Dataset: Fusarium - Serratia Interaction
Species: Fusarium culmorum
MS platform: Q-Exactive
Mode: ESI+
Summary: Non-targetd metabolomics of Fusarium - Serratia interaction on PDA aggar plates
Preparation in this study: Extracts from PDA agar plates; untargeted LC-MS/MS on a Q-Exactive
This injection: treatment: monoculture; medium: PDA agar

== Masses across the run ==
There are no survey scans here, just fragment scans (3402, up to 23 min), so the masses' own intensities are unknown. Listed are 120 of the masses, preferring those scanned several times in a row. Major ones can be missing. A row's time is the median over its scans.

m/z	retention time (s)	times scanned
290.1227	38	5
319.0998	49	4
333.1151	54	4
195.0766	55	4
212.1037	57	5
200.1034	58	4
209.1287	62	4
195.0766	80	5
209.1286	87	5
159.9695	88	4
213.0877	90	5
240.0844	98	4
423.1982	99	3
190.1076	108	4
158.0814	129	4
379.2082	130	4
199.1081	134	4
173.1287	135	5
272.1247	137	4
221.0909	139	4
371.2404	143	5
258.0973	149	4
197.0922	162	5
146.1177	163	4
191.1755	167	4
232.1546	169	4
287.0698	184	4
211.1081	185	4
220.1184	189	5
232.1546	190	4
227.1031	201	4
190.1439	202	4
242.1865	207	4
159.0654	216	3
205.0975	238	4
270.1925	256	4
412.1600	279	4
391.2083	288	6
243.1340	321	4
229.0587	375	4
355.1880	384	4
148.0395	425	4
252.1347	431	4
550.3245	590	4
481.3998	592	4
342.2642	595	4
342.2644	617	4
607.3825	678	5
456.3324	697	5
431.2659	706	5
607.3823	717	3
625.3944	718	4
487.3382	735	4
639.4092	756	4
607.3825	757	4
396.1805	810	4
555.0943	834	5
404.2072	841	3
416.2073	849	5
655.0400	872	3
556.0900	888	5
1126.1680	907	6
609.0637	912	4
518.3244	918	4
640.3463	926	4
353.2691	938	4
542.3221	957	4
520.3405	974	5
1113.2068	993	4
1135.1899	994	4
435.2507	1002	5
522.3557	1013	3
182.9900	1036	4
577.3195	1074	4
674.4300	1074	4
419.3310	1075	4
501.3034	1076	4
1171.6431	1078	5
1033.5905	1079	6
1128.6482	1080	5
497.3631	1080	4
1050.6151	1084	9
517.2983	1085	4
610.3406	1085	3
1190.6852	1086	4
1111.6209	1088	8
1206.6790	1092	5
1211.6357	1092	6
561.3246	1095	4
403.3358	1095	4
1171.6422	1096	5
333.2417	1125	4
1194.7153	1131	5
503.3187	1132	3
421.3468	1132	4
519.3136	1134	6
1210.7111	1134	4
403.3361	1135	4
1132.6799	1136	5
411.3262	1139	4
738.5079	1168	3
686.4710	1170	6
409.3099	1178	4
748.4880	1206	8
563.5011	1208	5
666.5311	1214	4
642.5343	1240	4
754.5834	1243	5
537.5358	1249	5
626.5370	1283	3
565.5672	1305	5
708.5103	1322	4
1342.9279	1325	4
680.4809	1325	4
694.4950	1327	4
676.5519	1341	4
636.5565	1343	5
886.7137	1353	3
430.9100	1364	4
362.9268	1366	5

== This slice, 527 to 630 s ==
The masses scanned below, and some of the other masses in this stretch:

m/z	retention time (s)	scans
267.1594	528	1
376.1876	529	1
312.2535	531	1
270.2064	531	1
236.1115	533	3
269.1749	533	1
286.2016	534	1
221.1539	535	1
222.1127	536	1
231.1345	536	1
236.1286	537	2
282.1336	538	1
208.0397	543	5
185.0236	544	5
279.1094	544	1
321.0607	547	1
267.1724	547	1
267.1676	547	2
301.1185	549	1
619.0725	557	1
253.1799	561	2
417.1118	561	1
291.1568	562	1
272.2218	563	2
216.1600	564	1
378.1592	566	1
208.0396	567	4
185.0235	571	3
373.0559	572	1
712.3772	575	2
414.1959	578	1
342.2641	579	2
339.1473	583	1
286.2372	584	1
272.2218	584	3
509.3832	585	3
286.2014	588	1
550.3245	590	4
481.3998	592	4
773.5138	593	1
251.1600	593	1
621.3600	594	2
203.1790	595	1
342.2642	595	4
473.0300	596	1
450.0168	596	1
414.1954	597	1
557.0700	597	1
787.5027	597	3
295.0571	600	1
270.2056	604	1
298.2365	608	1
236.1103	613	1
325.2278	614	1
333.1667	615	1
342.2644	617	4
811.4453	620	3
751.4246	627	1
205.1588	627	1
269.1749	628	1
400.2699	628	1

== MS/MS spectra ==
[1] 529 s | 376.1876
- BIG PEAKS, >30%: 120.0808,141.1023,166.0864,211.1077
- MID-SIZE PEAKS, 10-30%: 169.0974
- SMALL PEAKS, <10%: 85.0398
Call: Ion C19H26N3O5+, likely [M+H]+ of C19H25N3O5; structure open. Estimated probability 0.98. Class: Carboxylic acids and derivatives.
Assigned peaks: 85.0398 C3H5N2O+; 120.0808 C8H10N+; 141.1023 C7H13N2O+; 166.0864 C9H12NO2+; 169.0974 C8H13N2O2+; 211.1077 C10H15N2O3+ (loss of C9H11NO2)
Possible structures for C19H25N3O5 [M+H]+ (probability): CC(C)CC1NC(=O)C(CC(=O)NC(Cc2ccccc2)C(=O)O)NC1=O (in silico), p=22%; something else, p=78%

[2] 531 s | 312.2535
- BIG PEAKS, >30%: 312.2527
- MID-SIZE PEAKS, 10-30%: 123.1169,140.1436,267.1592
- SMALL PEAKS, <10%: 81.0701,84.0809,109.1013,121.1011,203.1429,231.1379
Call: Ion formula probably C18H34NO3+. Estimated probability 0.82.
Assigned peaks: 81.0701 C6H9+; 84.0809 C5H10N+; 109.1013 C8H13+; 121.1011 C9H13+ (loss of C9H21NO3); 123.1169 C9H15+ (loss of C9H19NO3); 140.1436 C9H18N+ (loss of C9H16O3); 312.2527 C18H34NO3+ precursor

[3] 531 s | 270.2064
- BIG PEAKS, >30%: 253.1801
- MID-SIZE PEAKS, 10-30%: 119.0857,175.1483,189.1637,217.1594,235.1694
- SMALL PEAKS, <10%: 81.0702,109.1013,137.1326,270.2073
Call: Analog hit: Oxandrolone | CC12COC(=O)CC1CCC1C2CCC2(C)C1CCC2(C)O | [M+NH4]+ | delta -54.0470 | -C4H6. (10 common, 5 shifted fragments) Formula C15H24O3, [M+NH4]+. The formula is firmer than the structure.
Assigned peaks: 81.0702 C6H9+ (loss of C9H19NO3); 109.1013 C8H13+ (loss of C7H15NO3); 119.0857 C9H11+; 175.1483 C13H19+; 217.1594 C15H21O+ (loss of 2 H2O + NH3); 235.1694 C15H23O2+ (loss of H2O + NH3); 253.1801 C15H25O3+ (loss of NH3); 270.2073 C15H28NO3+ precursor

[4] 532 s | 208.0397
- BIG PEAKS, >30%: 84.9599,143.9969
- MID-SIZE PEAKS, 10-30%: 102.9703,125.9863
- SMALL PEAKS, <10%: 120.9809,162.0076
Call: Likely calcium adduct ion: CaC7H10N3O2+. Estimated probability 0.80.

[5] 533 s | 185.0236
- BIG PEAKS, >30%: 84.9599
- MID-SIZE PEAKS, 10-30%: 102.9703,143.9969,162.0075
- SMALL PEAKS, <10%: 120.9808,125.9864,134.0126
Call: Likely calcium adduct ion: CaC5H9N2O3+. Estimated probability 0.93.

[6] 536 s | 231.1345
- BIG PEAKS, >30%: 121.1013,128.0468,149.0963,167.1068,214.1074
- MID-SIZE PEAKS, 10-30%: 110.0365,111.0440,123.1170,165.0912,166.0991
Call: Ion C10H19N2O4+, likely [M+NH4]+ of C10H15NO4; structure open. Estimated probability 0.95.
Assigned peaks: 110.0365 C6H6O2+•; 111.0440 C6H7O2+ (loss of C4H12N2O2); 121.1013 C9H13+ (loss of CH6N2O4); 123.1170 C9H15+ (loss of CH4N2O4); 214.1074 C10H16NO4+ (loss of NH3)

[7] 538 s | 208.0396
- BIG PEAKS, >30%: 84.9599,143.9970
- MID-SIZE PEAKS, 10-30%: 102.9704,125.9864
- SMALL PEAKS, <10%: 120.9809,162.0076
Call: Likely calcium adduct ion: CaC7H10N3O2+. Estimated probability 0.80.

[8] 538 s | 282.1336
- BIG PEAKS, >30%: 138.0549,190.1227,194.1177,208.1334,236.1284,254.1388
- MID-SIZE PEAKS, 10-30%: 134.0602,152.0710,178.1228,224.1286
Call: Ion C14H20NO5+, likely [M+H]+ of C14H19NO5; structure open. Estimated probability 0.96. Class: Carboxylic acids and derivatives.
Assigned peaks: 134.0602 C8H8NO+ (loss of C6H12O4); 138.0549 C7H8NO2+ (loss of C7H12O3); 152.0710 C8H10NO2+ (loss of C6H10O3); 178.1228 C11H16NO+ (loss of C3H4O4); 190.1227 C12H16NO+ (loss of C2H4O4); 194.1177 C11H16NO2+ (loss of C3H4O3); 208.1334 C12H18NO2+ (loss of C2H2O3); 224.1286 C12H18NO3+ (loss of C2H2O2); 236.1284 C13H18NO3+ (loss of CH2O2); 254.1388 C13H20NO4+ (loss of CO)

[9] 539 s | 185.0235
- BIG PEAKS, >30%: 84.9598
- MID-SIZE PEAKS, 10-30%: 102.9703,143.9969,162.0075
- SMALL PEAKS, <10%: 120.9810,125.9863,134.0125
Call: Likely calcium adduct ion: CaC5H9N2O3+. Estimated probability 0.93.

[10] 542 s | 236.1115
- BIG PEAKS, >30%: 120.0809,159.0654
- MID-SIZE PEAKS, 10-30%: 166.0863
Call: Ion formula probably C9H18NO6+. This scan alone may not settle the call. Estimated probability 0.81.
Assigned peaks: 159.0654 C7H11O4+ (loss of C2H7NO2)

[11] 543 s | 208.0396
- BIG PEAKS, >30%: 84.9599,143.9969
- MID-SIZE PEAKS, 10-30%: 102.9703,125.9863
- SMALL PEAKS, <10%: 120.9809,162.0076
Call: Likely calcium adduct ion: CaC7H10N3O2+. Estimated probability 0.80.

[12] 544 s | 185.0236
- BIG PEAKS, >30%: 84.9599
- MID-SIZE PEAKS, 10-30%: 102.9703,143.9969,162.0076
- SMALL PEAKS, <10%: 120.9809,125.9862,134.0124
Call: Likely calcium adduct ion: CaC5H9N2O3+. Estimated probability 0.93.

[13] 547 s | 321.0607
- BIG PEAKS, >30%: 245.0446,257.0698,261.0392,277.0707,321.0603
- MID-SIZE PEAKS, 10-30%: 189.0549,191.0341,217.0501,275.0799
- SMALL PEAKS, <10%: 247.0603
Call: Ion formula probably C15H13O8+. Estimated probability 0.78.
Assigned peaks: 189.0549 C11H9O3+ (loss of C4H4O5); 191.0341 C10H7O4+ (loss of C5H6O4); 217.0501 C12H9O4+ (loss of C3H4O4); 245.0446 C13H9O5+ (loss of C2H4O3); 247.0603 C13H11O5+ (loss of C2H2O3); 261.0392 C13H9O6+ (loss of C2H4O2); 277.0707 C14H13O6+ (loss of CO2); 321.0603 C15H13O8+ precursor

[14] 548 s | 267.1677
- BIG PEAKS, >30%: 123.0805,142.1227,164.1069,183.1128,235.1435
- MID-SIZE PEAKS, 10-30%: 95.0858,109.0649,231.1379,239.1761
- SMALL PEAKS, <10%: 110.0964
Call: Small ions: 110.0964 C7H12N+, 95.0858 C7H11+.

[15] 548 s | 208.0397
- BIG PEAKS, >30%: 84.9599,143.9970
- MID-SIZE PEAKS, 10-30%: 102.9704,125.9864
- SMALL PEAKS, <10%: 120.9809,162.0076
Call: Likely calcium adduct ion: CaC7H10N3O2+. Estimated probability 0.80.

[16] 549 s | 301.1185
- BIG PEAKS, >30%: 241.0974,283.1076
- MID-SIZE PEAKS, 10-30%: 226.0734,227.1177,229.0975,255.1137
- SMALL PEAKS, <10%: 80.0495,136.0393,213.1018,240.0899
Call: Ion C16H17N2O4+, likely [M+H]+ of C16H16N2O4; structure open. Estimated probability 0.90.
Assigned peaks: 80.0495 C5H6N+; 136.0393 C7H6NO2+ (loss of C9H11NO2); 213.1018 C13H13N2O+ (loss of C3H4O3); 226.0734 C13H10N2O2+•; 227.1177 C14H15N2O+ (loss of C2H2O3); 229.0975 C13H13N2O2+ (loss of C3H4O2); 241.0974 C14H13N2O2+ (loss of C2H4O2); 255.1137 C15H15N2O2+ (loss of CH2O2); 283.1076 C16H15N2O3+ (loss of H2O)
Possible structures for C16H16N2O4 [M+H]+ (probability): C=CC1=C(C)C(=CC2=NC(=O)C(CCC(=O)O)=C2C)NC1=O, p=16%; something else, p=84%

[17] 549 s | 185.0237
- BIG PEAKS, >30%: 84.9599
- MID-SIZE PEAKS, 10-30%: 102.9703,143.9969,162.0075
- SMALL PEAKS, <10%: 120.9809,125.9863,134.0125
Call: Likely calcium adduct ion: CaC5H9N2O3+. Estimated probability 0.93.

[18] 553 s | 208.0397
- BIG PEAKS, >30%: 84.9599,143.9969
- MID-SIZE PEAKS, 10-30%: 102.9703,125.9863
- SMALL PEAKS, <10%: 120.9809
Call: Likely calcium adduct ion: CaC7H10N3O2+. Estimated probability 0.80.

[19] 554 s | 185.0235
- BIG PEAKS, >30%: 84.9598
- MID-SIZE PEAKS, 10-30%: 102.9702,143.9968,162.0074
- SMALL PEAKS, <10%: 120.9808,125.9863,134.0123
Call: Likely calcium adduct ion: CaC5H9N2O3+. Estimated probability 0.93.

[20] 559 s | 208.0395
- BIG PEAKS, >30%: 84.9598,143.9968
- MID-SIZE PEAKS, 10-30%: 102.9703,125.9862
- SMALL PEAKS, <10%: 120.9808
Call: Likely calcium adduct ion: CaC7H10N3O2+. Estimated probability 0.80.

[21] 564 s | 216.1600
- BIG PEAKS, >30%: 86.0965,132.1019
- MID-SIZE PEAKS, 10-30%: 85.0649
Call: Ion C11H22NO3+, likely [M+H]+ of C11H21NO3; structure open. Estimated probability 1.00. Class: Carboxylic acids and derivatives.
Assigned peaks: 85.0649 C5H9O+ (loss of C6H13NO2); 86.0965 C5H12N+ (loss of C6H10O3); 132.1019 C6H14NO2+ (loss of C5H8O)
Possible structures for C11H21NO3 [M+H]+ (probability): 4-methyl-2-(3-methylbutanoylamino)pentanoic acid, CC(C)CC(=O)NC(CC(C)C)C(=O)O (in silico), p=5%; 4-methyl-2-(2-methylbutanoylamino)pentanoic acid, CCC(C)C(=O)NC(CC(C)C)C(=O)O, p=5%; something else, p=90%

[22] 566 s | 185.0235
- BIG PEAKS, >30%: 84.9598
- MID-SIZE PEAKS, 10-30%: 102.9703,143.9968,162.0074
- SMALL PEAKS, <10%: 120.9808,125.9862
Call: Likely calcium adduct ion: CaC5H9N2O3+. Estimated probability 0.93.

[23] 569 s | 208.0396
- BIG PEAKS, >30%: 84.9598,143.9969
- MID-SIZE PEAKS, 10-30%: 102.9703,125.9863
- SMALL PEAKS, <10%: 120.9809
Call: Likely calcium adduct ion: CaC7H10N3O2+. Estimated probability 0.80.

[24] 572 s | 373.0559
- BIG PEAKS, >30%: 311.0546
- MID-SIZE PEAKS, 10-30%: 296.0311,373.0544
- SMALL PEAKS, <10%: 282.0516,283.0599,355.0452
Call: Ion formula probably C18H13O9+. Estimated probability 0.79.
Assigned peaks: 283.0599 C16H11O5+ (loss of C2H2O4); 311.0546 C17H11O6+ (loss of CH2O3); 355.0452 C18H11O8+ (loss of H2O); 373.0544 C18H13O9+ precursor

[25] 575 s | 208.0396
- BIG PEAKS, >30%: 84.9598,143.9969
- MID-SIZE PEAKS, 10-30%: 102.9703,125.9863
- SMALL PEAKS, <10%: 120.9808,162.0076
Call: Likely calcium adduct ion: CaC7H10N3O2+. Estimated probability 0.80.

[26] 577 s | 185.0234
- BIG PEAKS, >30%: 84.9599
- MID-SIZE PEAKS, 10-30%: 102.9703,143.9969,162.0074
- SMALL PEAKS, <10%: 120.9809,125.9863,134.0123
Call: Likely calcium adduct ion: CaC5H9N2O3+. Estimated probability 0.93.

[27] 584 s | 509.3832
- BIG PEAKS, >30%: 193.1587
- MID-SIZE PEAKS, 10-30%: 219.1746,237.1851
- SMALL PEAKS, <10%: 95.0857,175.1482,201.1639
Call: The ion is C30H53O6+. Estimated probability 0.93.
Assigned peaks: 95.0857 C7H11+; 175.1482 C13H19+; 193.1587 C13H21O+; 201.1639 C15H21+; 219.1746 C15H23O+; 237.1851 C15H25O2+

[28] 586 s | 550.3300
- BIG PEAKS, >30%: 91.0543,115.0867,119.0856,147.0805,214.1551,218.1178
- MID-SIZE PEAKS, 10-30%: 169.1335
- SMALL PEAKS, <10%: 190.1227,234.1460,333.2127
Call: Small ions: 119.0856 C9H11+, 115.0867 C5H11N2O+, 91.0543 C7H7+. Possible markers: 91.0543 (benzyl or tropylium).

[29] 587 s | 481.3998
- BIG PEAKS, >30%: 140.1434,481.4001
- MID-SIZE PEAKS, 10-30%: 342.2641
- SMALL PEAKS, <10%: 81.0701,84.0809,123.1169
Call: Level 2: Bis(2,2,6,6-tetramethyl-4-piperidyl)sebacate | C28H52N2O4 | [M+H]+ | CC1(C)CC(OC(=O)CCCCCCCCC(=O)OC2CC(C)(C)NC(C)(C)C2)CC(C)(C)N1. (Fatty Acyls).
Assigned peaks: 81.0701 C6H9+; 84.0809 C5H10N+ tetrahydropyridinium (piperidine type); 123.1169 C9H15+; 140.1434 C9H18N+; 342.2641 C19H36NO4+ (loss of C9H17N); 481.4001 C28H53N2O4+ precursor

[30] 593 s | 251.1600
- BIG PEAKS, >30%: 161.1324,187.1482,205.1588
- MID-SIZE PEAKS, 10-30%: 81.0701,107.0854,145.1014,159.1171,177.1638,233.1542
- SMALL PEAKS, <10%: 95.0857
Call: Small ions: 95.0857 C7H11+, 81.0701 C6H9+.

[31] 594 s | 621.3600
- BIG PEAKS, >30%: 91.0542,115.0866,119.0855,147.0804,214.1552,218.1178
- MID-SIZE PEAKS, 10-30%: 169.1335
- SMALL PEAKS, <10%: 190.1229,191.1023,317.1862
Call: Ranked ion formulas (unconfirmed): C29H53N2O12+, score 0.11. Small ions: 119.0855 C9H11+, 115.0866 C5H11N2O+, 91.0542 C7H7+. Possible markers: 91.0542 (benzyl or tropylium).

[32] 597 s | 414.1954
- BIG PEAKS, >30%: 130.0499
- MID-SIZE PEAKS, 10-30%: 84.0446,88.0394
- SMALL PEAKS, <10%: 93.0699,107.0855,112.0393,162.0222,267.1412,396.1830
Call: The ion is C20H32NO6S+. Estimated probability 0.92.
Assigned peaks: 84.0446 C4H6NO+; 88.0394 C3H6NO2+; 93.0699 C7H9+; 107.0855 C8H11+; 112.0393 C5H6NO2+; 130.0499 C5H8NO3+; 162.0222 C5H8NO3S+; 267.1412 C15H23O2S+ (loss of C5H9NO4); 396.1830 C20H30NO5S+ (loss of H2O)

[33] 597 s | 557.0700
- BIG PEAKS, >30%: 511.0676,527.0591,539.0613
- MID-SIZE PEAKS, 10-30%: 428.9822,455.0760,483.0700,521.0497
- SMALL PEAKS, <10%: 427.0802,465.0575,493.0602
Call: Ranked ion formulas (unconfirmed): C18H19F2N2O16+, score 0.17. Mass differences fit H2O to 539.0613, CH2O to 527.0591, 2 H2O to 521.0497, C2H2O3 to 483.0700.

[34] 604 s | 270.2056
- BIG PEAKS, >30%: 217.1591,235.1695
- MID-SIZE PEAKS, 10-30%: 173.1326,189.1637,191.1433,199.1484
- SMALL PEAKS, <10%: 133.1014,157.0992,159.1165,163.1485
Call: Ion C15H28NO3+, likely [M+NH4]+ of C15H24O3; structure open. Estimated probability 0.96. Class: Prenol lipids.
Assigned peaks: 133.1014 C10H13+; 159.1165 C12H15+; 163.1485 C12H19+ (loss of C3H9NO3); 173.1326 C13H17+; 189.1637 C14H21+; 191.1433 C13H19O+; 199.1484 C15H19+; 217.1591 C15H21O+ (loss of 2 H2O + NH3); 235.1695 C15H23O2+ (loss of H2O + NH3)

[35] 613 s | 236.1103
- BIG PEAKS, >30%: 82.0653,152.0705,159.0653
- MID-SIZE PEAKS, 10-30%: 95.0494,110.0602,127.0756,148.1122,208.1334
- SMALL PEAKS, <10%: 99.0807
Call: Small ions: 148.1122 C10H14N+, 95.0494 C6H7O+, 82.0653 C5H8N+.

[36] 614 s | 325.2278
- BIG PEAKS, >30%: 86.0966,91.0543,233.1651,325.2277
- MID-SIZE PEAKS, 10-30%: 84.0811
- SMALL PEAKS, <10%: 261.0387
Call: The ion is C21H29N2O+. Estimated probability 1.00. Class: Carboxylic acids and derivatives.
Assigned peaks: 84.0811 C5H10N+; 86.0966 C5H12N+; 91.0543 C7H7+; 233.1651 C14H21N2O+ (loss of C7H8); 325.2277 C21H29N2O+ precursor

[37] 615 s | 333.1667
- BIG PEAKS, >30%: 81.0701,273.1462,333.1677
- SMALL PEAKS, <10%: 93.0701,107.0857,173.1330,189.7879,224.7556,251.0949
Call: Ion C17H26NaO5+, likely [M+Na]+ of C17H26O5; structure open. Estimated probability 0.97.
Assigned peaks: 81.0701 C6H9+; 93.0701 C7H9+; 107.0857 C8H11+; 173.1330 C13H17+ (loss of C4H9NaO5); 273.1462 C15H22NaO3+ (loss of C2H4O2); 333.1677 C17H26NaO5+ precursor
Possible structures for C17H26O5 [M+Na]+ (probability): CC(=O)OC1CCC2(CO2)C(C2(C)OC2CC=C(C)C)C1O, p=11%; something else, p=89%

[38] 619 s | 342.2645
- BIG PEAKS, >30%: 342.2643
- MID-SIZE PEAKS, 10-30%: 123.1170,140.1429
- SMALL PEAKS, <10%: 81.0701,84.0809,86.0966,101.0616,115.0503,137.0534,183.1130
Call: The ion is C19H36NO4+. Estimated probability 1.00. Class: Fatty Acyls.
Assigned peaks: 81.0701 C6H9+; 84.0809 C5H10N+; 86.0966 C5H12N+; 123.1170 C9H15+; 140.1429 C9H18N+; 342.2643 C19H36NO4+ precursor

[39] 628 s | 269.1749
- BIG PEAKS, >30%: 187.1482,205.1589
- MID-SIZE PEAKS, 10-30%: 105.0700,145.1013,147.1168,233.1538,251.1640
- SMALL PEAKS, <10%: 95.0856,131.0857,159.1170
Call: Ion C15H25O4+, likely [M+H]+ of C15H24O4; structure open. Estimated probability 0.93.
Assigned peaks: 95.0856 C7H11+ (loss of C8H14O4); 105.0700 C8H9+ (loss of C7H16O4); 131.0857 C10H11+; 145.1013 C11H13+; 147.1168 C11H15+ (loss of C4H10O4); 159.1170 C12H15+; 187.1482 C14H19+; 205.1589 C14H21O+ (loss of CH2O2 + H2O); 233.1538 C15H21O2+ (loss of 2 H2O); 251.1640 C15H23O3+ (loss of H2O)

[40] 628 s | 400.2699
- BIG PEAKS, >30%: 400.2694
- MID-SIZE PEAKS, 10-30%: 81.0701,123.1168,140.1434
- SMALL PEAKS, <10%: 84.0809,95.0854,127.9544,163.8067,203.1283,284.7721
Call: Ranked ion formulas (unconfirmed): C21H38NO6+, score 0.81. Assuming C21H38NO6+: peaks explained: 203.1283 C10H19O4+, 140.1434 C9H18N+, 123.1168 C9H15+, 95.0854 C7H11+, 84.0809 C5H10N+, 81.0701 C6H9+.

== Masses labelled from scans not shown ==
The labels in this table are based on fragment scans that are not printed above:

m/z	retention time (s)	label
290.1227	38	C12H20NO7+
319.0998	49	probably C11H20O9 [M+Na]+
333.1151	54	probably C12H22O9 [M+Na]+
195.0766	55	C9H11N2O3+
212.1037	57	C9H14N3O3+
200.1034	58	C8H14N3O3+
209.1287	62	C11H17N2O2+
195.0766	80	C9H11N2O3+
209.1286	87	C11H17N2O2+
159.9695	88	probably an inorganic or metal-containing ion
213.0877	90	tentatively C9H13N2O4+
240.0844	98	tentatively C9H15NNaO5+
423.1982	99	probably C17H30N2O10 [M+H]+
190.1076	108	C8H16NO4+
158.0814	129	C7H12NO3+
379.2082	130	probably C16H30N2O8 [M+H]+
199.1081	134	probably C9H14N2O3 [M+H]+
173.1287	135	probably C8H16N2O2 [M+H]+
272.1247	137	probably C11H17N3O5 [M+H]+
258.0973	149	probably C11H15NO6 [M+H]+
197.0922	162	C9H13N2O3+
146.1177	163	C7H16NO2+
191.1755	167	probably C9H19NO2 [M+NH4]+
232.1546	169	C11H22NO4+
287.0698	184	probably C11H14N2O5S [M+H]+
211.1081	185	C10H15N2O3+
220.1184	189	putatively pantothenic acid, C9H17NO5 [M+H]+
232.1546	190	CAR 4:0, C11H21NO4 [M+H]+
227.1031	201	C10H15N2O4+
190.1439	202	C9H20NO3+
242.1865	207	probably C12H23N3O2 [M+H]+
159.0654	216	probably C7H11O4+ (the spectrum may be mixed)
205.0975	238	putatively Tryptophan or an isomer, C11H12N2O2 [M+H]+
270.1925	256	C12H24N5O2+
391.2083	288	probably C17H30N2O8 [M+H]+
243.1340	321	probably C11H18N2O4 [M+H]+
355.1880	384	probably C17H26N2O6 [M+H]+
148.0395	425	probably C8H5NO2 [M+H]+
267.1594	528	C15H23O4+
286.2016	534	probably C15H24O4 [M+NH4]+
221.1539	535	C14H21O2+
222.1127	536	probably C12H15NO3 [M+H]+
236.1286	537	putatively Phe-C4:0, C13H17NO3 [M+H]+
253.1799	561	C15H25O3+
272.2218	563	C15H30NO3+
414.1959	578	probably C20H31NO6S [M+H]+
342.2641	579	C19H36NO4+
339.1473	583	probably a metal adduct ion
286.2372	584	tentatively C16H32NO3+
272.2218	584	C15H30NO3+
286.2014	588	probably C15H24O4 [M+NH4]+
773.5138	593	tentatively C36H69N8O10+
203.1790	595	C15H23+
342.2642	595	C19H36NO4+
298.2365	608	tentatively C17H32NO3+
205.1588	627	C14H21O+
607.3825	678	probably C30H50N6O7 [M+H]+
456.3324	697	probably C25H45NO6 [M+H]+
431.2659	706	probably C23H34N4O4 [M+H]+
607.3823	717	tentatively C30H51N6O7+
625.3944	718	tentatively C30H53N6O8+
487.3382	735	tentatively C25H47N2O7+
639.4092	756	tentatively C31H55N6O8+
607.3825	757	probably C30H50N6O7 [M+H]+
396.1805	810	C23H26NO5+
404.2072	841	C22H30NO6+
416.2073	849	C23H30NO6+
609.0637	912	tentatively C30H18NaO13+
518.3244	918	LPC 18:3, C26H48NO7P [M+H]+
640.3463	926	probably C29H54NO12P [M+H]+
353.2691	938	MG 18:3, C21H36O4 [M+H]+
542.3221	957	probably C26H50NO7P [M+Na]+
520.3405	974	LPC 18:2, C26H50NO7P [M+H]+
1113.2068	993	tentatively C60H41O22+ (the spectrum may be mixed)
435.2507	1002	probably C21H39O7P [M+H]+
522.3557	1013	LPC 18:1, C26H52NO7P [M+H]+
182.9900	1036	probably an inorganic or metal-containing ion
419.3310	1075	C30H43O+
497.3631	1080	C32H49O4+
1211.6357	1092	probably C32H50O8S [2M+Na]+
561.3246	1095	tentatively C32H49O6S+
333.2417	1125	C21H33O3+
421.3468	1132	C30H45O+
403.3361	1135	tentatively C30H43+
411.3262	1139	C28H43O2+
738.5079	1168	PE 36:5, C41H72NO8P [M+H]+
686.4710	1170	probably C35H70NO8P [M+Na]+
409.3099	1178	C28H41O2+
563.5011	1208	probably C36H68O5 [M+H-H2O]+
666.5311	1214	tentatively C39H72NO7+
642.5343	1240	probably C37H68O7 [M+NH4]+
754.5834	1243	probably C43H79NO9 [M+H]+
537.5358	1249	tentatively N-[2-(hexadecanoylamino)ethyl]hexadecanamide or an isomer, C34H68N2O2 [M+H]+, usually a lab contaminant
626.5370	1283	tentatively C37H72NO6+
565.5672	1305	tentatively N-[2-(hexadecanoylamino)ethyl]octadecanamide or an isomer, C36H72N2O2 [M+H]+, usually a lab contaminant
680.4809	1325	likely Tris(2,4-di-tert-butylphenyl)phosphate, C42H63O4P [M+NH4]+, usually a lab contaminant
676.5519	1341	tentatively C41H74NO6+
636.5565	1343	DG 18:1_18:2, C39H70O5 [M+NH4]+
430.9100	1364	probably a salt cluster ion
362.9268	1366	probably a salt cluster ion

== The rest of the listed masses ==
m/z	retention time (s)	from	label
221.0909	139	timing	probably [M+Na]+ of the molecule that gives 199.1081 (C9H14N2O3)
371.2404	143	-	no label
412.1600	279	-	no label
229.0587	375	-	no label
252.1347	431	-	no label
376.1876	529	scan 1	probably C19H25N3O5 [M+H]+
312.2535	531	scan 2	tentatively C18H34NO3+
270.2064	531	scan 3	probably C15H24O3 [M+NH4]+
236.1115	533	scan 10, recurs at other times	tentatively C9H18NO6+ (perhaps background, or a peak's tail)
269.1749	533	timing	probably [M+H]+ of the molecule that gives 286.2016 (C15H24O4)
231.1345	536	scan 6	probably C10H15NO4 [M+NH4]+
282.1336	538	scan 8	probably C14H19NO5 [M+H]+
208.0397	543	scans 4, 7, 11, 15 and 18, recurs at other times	probably a calcium adduct ion (perhaps background, or a peak's tail)
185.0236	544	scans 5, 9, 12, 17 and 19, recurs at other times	probably a calcium adduct ion (perhaps background, or a peak's tail)
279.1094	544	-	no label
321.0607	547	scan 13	tentatively C15H13O8+
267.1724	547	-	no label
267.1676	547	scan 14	no label
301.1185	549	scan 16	probably C16H16N2O4 [M+H]+
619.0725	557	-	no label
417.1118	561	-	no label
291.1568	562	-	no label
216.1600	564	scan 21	probably C11H21NO3 [M+H]+
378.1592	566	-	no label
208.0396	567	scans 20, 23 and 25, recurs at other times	probably a calcium adduct ion (perhaps background, or a peak's tail)
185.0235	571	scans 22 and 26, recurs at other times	probably a calcium adduct ion (perhaps background, or a peak's tail)
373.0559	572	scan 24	tentatively C18H13O9+
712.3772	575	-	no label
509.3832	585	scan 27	C30H53O6+
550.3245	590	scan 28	no label
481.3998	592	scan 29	putatively Bis(2,2,6,6-tetramethyl-4-piperidyl)sebacate, C28H52N2O4 [M+H]+, usually a lab contaminant
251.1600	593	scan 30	no label
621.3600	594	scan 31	no label
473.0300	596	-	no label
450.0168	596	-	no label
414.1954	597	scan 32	C20H32NO6S+
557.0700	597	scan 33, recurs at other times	no label (perhaps background, or a peak's tail)
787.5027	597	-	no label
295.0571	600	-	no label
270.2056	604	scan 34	probably C15H24O3 [M+NH4]+
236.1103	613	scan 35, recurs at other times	no label (perhaps background, or a peak's tail)
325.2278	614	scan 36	C21H29N2O+
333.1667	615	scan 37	probably C17H26O5 [M+Na]+
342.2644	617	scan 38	C19H36NO4+
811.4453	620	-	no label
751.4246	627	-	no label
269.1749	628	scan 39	probably C15H24O4 [M+H]+
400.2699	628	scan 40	no label
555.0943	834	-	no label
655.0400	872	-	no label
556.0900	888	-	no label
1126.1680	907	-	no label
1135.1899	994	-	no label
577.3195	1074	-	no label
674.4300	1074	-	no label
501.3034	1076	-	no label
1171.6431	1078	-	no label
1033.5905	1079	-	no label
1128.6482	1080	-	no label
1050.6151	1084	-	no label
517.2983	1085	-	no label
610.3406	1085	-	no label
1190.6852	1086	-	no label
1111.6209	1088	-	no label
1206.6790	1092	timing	probably [2M+NH4]+ of the molecule that gives 1211.6357 (C32H50O8S)
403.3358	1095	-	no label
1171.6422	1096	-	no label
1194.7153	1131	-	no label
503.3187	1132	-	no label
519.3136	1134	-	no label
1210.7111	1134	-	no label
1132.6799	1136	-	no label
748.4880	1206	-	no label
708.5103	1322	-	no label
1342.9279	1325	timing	probably [2M+NH4]+ of the molecule that gives 680.4809 (likely Tris(2,4-di-tert-butylphenyl)phosphate), usually a lab contaminant
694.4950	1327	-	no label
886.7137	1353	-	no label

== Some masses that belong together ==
- At 134 s, 2 masses probably come from one molecule, C9H14N2O3: 199.1081 [M+H]+ and 221.0909 [M+Na]+.
- At 534 s, 2 masses probably come from one molecule, C15H24O4: 286.2016 [M+NH4]+ and 269.1749 [M+H]+.
- At 1092 s, 2 masses probably come from one molecule, C32H50O8S: 1211.6357 [2M+Na]+ and 1206.6790 [2M+NH4]+.
- At 1325 s, 2 masses probably come from one molecule, likely Tris(2,4-di-tert-butylphenyl)phosphate (C42H63O4P), usually a lab contaminant: 680.4809 [M+NH4]+ and 1342.9279 [2M+NH4]+.